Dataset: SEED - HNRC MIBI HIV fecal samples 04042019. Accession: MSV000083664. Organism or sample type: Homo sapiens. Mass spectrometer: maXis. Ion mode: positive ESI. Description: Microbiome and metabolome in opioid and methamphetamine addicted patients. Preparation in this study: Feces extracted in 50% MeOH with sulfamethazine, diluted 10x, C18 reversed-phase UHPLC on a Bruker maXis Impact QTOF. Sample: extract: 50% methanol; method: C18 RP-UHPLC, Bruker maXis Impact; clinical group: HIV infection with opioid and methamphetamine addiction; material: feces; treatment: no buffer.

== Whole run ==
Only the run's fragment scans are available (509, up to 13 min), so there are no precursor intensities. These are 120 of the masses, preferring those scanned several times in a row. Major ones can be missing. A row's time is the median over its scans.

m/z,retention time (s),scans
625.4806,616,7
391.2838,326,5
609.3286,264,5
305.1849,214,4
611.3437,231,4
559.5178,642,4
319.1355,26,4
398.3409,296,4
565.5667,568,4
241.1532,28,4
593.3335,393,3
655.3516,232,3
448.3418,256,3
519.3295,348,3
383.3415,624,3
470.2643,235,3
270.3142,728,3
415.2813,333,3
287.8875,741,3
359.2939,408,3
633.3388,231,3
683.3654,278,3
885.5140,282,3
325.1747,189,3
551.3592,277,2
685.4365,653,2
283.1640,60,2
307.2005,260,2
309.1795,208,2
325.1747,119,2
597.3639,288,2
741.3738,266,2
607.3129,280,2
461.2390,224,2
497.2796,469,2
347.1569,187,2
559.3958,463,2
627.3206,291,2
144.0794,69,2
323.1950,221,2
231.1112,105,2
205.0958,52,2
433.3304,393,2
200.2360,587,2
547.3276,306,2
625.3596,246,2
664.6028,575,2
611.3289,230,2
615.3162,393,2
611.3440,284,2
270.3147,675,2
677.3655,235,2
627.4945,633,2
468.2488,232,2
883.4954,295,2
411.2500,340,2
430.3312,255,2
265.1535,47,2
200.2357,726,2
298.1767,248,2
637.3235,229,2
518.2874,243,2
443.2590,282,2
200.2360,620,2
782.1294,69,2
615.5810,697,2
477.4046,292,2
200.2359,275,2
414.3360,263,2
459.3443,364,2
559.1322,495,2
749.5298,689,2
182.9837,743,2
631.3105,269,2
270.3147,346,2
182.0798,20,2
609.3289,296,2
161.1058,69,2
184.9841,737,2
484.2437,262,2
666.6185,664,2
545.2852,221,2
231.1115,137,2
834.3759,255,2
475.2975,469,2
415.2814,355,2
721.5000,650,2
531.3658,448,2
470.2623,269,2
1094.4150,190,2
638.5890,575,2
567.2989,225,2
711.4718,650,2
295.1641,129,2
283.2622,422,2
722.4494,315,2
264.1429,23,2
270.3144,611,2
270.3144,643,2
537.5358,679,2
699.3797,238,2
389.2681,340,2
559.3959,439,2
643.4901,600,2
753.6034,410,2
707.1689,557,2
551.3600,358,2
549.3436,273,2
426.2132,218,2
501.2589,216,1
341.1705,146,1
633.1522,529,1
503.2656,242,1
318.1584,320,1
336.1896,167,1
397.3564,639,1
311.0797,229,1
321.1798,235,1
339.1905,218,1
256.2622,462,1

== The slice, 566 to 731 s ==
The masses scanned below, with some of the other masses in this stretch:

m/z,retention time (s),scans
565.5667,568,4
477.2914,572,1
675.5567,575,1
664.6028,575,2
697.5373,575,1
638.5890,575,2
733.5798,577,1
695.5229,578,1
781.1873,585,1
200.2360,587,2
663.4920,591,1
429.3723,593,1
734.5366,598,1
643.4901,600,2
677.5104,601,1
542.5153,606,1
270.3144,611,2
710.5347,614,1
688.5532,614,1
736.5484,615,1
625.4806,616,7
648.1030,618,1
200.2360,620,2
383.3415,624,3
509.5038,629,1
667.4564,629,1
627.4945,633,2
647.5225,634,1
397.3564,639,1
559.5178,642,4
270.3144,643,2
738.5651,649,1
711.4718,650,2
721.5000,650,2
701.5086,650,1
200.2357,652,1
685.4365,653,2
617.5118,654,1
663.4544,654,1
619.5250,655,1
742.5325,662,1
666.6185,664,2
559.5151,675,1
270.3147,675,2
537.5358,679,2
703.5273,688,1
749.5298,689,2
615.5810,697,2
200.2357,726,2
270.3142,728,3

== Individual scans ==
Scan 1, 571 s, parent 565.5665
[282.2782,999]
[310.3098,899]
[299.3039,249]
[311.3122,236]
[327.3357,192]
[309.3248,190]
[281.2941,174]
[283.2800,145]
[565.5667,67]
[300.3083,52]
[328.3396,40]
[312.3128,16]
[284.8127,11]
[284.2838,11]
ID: [M+H]+ of C36H72N2O2; probably N-[2-(hexadecanoylamino)ethyl]octadecanamide, CCCCCCCCCCCCCCCCCC(=O)NCCNC(=O)CCCCCCCCCCCCCCC or a near isomer. Confidence 0.73. Class: Fatty Acyls.
Peak assignments: 281.2941 C18H37N2+; 282.2782 C18H36NO+; 299.3039 C18H39N2O+; 309.3248 C20H41N2+; 310.3098 C20H40NO+; 327.3357 C20H43N2O+; 565.5667 C36H73N2O2+ precursor

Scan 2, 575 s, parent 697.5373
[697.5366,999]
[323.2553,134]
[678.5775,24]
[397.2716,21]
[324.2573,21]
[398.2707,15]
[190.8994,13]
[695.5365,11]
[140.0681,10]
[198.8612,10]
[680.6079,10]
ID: Tentative composition C44H73O6+. This scan alone may not settle the call. Confidence 0.70.
Peak assignments: 323.2553 C20H35O3+; 397.2716 C26H37O3+; 697.5366 C44H73O6+ precursor

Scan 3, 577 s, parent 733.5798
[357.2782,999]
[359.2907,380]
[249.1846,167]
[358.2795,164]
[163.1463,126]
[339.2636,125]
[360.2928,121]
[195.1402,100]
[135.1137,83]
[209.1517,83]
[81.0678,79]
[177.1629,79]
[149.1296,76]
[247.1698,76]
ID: Tentative composition C48H77O5+. This ion alone may not settle the call. Confidence 0.63.
Peak assignments: 81.0678 C6H9+; 149.1296 C11H17+; 163.1463 C12H19+; 177.1629 C13H21+; 209.1517 C13H21O2+; 249.1846 C16H25O2+; 339.2636 C24H35O+; 357.2782 C24H37O2+; 359.2907 C24H39O2+

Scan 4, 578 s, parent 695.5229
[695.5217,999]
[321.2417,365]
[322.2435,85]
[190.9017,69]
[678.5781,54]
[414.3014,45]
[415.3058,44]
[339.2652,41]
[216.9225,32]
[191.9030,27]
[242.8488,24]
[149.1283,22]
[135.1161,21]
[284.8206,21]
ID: [M+Na]+ of C42H72O6; probably CCCCCCCCC=CCCCCCCCC(=O)OC1CCC2(C)C(C1)CC(O)C1C2CC(O)C2(C)C(C(C)CCC(=O)O)CCC12 or a near isomer. Confidence 0.73. Class: Steroids and steroid derivatives. This ion alone may not settle the call.
Peak assignments: 135.1161 C10H15+; 321.2417 C20H33O3+; 695.5217 C42H72NaO6+ precursor

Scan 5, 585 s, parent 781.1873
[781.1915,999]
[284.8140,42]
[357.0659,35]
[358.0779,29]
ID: Likely siloxane background ion. This scan alone may not settle the call. Confidence 0.93.

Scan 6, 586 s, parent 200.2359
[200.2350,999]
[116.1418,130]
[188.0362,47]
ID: Composition C13H30N+; not identified further. Confidence 0.91. Class: Organonitrogen compounds.
Peak assignments: 116.1418 C7H18N+ loss of C6H12; 200.2350 C13H30N+ precursor

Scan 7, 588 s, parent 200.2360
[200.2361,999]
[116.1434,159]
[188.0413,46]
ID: Tentative composition C13H30N+. Confidence 0.90. Class: Organonitrogen compounds. This scan alone may not settle the call.
Peak assignments: 116.1434 C7H18N+ loss of C6H12; 200.2361 C13H30N+ precursor

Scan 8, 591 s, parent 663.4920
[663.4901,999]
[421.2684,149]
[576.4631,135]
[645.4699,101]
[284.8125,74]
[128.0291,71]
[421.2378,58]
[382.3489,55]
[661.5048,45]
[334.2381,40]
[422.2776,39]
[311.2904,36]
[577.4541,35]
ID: Composition C36H68N2NaO7+; not identified further. Confidence 0.96. Class: Carboxylic acids and derivatives. This scan alone may not settle the call.
Peak assignments: 128.0291 C3H7NNaO3+; 311.2904 C20H39O2+; 645.4699 C36H66N2NaO6+ loss of H2O; 663.4901 C36H68N2NaO7+ precursor

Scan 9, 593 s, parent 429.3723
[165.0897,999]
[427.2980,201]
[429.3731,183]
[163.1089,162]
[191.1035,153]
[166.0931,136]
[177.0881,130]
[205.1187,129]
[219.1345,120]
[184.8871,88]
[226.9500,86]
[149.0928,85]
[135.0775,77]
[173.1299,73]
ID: Likely formula C29H48O2 ([M+H]+, ion C29H49O2+). Confidence 0.87. Class: Prenol lipids.
Peak assignments: 163.1089 C11H15O+; 165.0897 C10H13O2+; 173.1299 C13H17+; 177.0881 C11H13O2+; 191.1035 C12H15O2+; 205.1187 C13H17O2+; 219.1345 C14H19O2+; 429.3731 C29H49O2+ precursor
Possible structures for C29H48O2 [M+H]+ (probability): Cc1c(C)c2c(c(C)c1O)CCC(C)(C=CCC(C)CCCC(C)CCCC(C)C)O2: 0.25; Cc1c(C)c2c(c(C)c1O)CCC(C)(CCCC(C)CCCC(C)CCC1CC1C)O2: 0.04; C=C(C)C(CCC(C)CCCC(C)C)CCC1(C)CCc2c(C)c(O)c(C)c(C)c2O1: 0.03; not listed: 0.68

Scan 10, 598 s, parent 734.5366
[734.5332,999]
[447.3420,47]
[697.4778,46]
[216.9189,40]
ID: Tentative composition C44H73NNaO6+. This scan alone may not settle the call.

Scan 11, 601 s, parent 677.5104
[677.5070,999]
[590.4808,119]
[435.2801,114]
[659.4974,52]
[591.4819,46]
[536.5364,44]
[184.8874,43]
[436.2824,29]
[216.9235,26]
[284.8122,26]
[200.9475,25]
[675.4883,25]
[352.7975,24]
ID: Tentative composition C37H70N2NaO7+. This scan alone may not settle the call.

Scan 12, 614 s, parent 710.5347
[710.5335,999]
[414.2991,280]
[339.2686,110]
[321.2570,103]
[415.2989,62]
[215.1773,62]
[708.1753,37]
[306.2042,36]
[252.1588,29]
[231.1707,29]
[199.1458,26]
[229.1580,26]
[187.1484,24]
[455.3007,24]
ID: Tentatively CCCCCCCCCCCCCCCC(=O)OC1CCC2(C)C(CCC3C2CC(O)C2(C)C(C(C)CCC(=O)NCC(=O)O)CCC32)C1 or a related isomer (C42H73NO6, [M+Na]+). Confidence 0.53. Class: Steroids and steroid derivatives. This ion alone may not settle the call.
Peak assignments: 215.1773 C16H23+; 229.1580 C16H21O+; 252.1588 C14H22NO3+; 306.2042 C18H28NO3+; 321.2570 C24H33+; 414.2991 C26H40NO3+; 710.5335 C42H73NNaO6+ precursor

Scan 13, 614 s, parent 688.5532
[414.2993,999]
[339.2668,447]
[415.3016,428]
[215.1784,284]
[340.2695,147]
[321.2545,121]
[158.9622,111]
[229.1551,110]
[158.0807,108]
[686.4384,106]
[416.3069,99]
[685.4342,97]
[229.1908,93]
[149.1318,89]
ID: Appears at about the same time as scan 12, and together they fit one molecule, C42H73NO6, as [M+Na]+ there and [M+H]+ here. Tentatively CCCCCCCCCCCCCCCC(=O)OC1CCC2(C)C(CCC3C2CC(O)C2(C)C(C(C)CCC(=O)NCC(=O)O)CCC32)C1 or a related isomer (C42H73NO6, [M+H]+). Confidence 0.56. Class: Steroids and steroid derivatives.
Peak assignments: 149.1318 C11H17+; 158.0807 C7H12NO3+; 215.1784 C16H23+; 229.1551 C16H21O+; 229.1908 C17H25+; 321.2545 C24H33+; 339.2668 C24H35O+; 414.2993 C26H40NO3+

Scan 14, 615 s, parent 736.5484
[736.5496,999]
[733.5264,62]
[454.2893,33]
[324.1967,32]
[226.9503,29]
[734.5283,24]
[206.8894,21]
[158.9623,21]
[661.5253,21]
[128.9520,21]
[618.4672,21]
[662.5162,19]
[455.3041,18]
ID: Tentative composition C44H75NNaO6+. This scan alone may not settle the call.

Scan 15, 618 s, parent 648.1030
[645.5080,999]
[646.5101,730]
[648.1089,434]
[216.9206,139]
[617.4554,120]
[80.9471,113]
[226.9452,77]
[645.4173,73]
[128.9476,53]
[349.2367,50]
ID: Likely inorganic or metal-containing ion. Confidence 0.80.

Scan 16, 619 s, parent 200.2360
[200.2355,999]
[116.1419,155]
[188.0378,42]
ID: Composition C13H30N+; not identified further. Confidence 0.91. Class: Organonitrogen compounds.
Peak assignments: 116.1419 C7H18N+ loss of C6H12; 200.2355 C13H30N+ precursor

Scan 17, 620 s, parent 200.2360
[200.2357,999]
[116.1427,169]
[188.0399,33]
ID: Composition C13H30N+; not identified further. This scan alone may not settle the call. Confidence 0.97.
Peak assignments: 116.1427 C7H18N+ loss of C6H12; 200.2357 C13H30N+ precursor

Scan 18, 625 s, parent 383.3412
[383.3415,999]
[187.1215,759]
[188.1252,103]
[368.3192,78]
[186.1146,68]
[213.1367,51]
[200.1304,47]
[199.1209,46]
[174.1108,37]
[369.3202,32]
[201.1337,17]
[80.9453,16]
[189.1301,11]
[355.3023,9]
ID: Tentative composition C26H43N2+. Confidence 0.82.
Peak assignments: 187.1215 C12H15N2+ loss of C14H28; 199.1209 C13H15N2+ loss of C13H28; 213.1367 C14H17N2+ loss of C12H26; 383.3415 C26H43N2+ precursor

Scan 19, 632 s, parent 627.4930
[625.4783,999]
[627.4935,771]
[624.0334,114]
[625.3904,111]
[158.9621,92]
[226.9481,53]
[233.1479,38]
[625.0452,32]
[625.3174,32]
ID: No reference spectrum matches. Candidate ion formulas, none certain: C35H67N2O7+ 0.08.

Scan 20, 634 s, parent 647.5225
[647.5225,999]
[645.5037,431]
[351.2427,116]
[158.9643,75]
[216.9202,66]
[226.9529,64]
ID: Likely inorganic or metal-containing ion. Confidence 0.80.

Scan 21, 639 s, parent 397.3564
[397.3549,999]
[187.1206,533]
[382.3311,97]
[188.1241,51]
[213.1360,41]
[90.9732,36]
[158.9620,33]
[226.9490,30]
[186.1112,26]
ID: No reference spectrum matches. Candidate ion formulas, none certain: C27H45N2+ 0.37.

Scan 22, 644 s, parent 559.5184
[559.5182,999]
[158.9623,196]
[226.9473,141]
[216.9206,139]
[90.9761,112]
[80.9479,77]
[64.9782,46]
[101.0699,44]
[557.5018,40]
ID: Likely inorganic or metal-containing ion. Confidence 0.80.

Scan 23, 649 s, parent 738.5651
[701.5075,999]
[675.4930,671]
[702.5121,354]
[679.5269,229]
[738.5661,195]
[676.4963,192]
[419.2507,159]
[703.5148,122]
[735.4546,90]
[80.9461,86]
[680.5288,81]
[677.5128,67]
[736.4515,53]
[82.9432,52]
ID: Tentative composition C44H77NNaO6+. This ion alone may not settle the call.

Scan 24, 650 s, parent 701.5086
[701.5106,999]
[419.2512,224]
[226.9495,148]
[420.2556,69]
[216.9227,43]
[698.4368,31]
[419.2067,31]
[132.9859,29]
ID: Tentative composition C44H70NaO5+. This scan alone may not settle the call.

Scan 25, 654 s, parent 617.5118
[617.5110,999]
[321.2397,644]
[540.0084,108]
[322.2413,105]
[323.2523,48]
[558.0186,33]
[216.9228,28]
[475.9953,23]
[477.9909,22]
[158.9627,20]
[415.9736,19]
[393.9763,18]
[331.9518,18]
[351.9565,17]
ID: Likely formula C37H70O5 ([M+Na]+, ion C37H70NaO5+). Confidence 0.71.

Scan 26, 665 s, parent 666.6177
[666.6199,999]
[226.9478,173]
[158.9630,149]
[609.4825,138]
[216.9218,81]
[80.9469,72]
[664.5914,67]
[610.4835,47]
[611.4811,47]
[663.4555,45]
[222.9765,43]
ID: Likely inorganic or metal-containing ion. Confidence 0.80.

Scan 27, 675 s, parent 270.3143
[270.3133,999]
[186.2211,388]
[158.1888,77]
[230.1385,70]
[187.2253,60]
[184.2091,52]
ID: Composition C18H40N+; not identified further. Confidence 1.00. Class: Organonitrogen compounds.
Peak assignments: 158.1888 C10H24N+ loss of C8H16; 186.2211 C12H28N+ loss of C6H12; 270.3133 C18H40N+ precursor

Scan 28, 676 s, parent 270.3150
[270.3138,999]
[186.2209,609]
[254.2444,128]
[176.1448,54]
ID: Composition C18H40N+; not identified further. Confidence 0.98. Class: Organonitrogen compounds.
Peak assignments: 186.2209 C12H28N+ loss of C6H12; 270.3138 C18H40N+ precursor

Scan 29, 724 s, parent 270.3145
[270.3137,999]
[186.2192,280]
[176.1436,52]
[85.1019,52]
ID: Composition C18H40N+; not identified further. Confidence 1.00. Class: Organonitrogen compounds.
Peak assignments: 85.1019 C6H13+ loss of C12H27N; 186.2192 C12H28N+ loss of C6H12; 270.3137 C18H40N+ precursor

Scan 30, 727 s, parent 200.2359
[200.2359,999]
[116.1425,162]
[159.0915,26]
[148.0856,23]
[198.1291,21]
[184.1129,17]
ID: Composition C13H30N+; not identified further. Confidence 0.91. Class: Organonitrogen compounds.
Peak assignments: 116.1425 C7H18N+ loss of C6H12; 200.2359 C13H30N+ precursor

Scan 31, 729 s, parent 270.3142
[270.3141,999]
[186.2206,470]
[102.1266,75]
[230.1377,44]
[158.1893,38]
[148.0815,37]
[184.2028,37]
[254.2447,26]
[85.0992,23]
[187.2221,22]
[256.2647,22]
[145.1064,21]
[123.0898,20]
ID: Composition C18H40N+; not identified further. Confidence 1.00. Class: Organonitrogen compounds.
Peak assignments: 85.0992 C6H13+ loss of C12H27N; 102.1266 C6H16N+ loss of C12H24; 158.1893 C10H24N+ loss of C8H16; 184.2028 C12H26N+ loss of C6H14; 186.2206 C12H28N+ loss of C6H12; 270.3141 C18H40N+ precursor

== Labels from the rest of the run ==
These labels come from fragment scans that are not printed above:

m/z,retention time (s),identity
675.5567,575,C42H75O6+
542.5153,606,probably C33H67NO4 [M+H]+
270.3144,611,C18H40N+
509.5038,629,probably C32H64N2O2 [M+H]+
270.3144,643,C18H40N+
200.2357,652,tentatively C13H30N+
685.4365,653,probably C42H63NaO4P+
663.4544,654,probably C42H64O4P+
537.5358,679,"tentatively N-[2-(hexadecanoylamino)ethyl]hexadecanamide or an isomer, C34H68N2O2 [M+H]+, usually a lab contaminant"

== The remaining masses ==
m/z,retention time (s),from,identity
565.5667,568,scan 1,"likely N-[2-(hexadecanoylamino)ethyl]octadecanamide or an isomer, C36H72N2O2 [M+H]+, usually a lab contaminant"
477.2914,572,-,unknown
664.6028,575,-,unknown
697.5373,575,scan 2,tentatively C44H73O6+
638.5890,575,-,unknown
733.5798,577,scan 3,tentatively C48H77O5+
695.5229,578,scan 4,"likely CCCCCCCCC=CCCCCCCCC(=O)OC1CCC2(C)C(C1)CC(O)C1C2CC(O)C2(C)C(C(C)CCC(=O)O)CCC12 or an isomer, C42H72O6 [M+Na]+"
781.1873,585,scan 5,probably a siloxane background ion
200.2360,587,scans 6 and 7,C13H30N+
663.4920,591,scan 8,probably C36H68N2NaO7+
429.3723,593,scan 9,probably C29H48O2 [M+H]+
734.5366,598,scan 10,tentatively C44H73NNaO6+
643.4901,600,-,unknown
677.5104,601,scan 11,tentatively C37H70N2NaO7+
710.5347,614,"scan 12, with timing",probably [M+Na]+ of the molecule that gives 688.5532 (C42H73NO6)
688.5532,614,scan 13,"tentatively CCCCCCCCCCCCCCCC(=O)OC1CCC2(C)C(CCC3C2CC(O)C2(C)C(C(C)CCC(=O)NCC(=O)O)CCC32)C1 or an isomer, C42H73NO6 [M+H]+"
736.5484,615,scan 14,tentatively C44H75NNaO6+
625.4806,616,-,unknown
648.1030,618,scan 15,probably an inorganic or metal-containing ion
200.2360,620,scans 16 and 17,C13H30N+
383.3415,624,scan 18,tentatively C26H43N2+
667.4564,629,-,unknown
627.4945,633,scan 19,unknown
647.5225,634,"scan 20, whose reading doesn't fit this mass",unknown
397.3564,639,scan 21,unknown
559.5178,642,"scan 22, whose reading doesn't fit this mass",unknown
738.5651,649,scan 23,tentatively C44H77NNaO6+
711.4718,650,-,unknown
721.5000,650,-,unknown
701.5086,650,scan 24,tentatively C44H70NaO5+
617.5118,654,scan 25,probably C37H70O5 [M+Na]+
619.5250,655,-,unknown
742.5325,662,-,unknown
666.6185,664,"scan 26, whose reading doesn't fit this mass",unknown
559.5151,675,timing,"probably [M+Na]+ of the molecule that gives 537.5358 (tentatively N-[2-(hexadecanoylamino)ethyl]hexadecanamide or an isomer), usually a lab contaminant"
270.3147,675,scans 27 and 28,C18H40N+
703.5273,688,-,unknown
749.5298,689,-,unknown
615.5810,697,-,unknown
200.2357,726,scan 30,C13H30N+
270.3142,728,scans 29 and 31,C18H40N+

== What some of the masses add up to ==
- At 614 s, 2 masses probably come from one molecule, tentatively CCCCCCCCCCCCCCCC(=O)OC1CCC2(C)C(CCC3C2CC(O)C2(C)C(C(C)CCC(=O)NCC(=O)O)CCC32)C1 or an isomer (C42H73NO6): 688.5532 [M+H]+ and 710.5347 [M+Na]+.
- At 679 s, 2 masses probably come from one molecule, tentatively N-[2-(hexadecanoylamino)ethyl]hexadecanamide or an isomer (C34H68N2O2), usually a lab contaminant: 537.5358 [M+H]+ and 559.5151 [M+Na]+.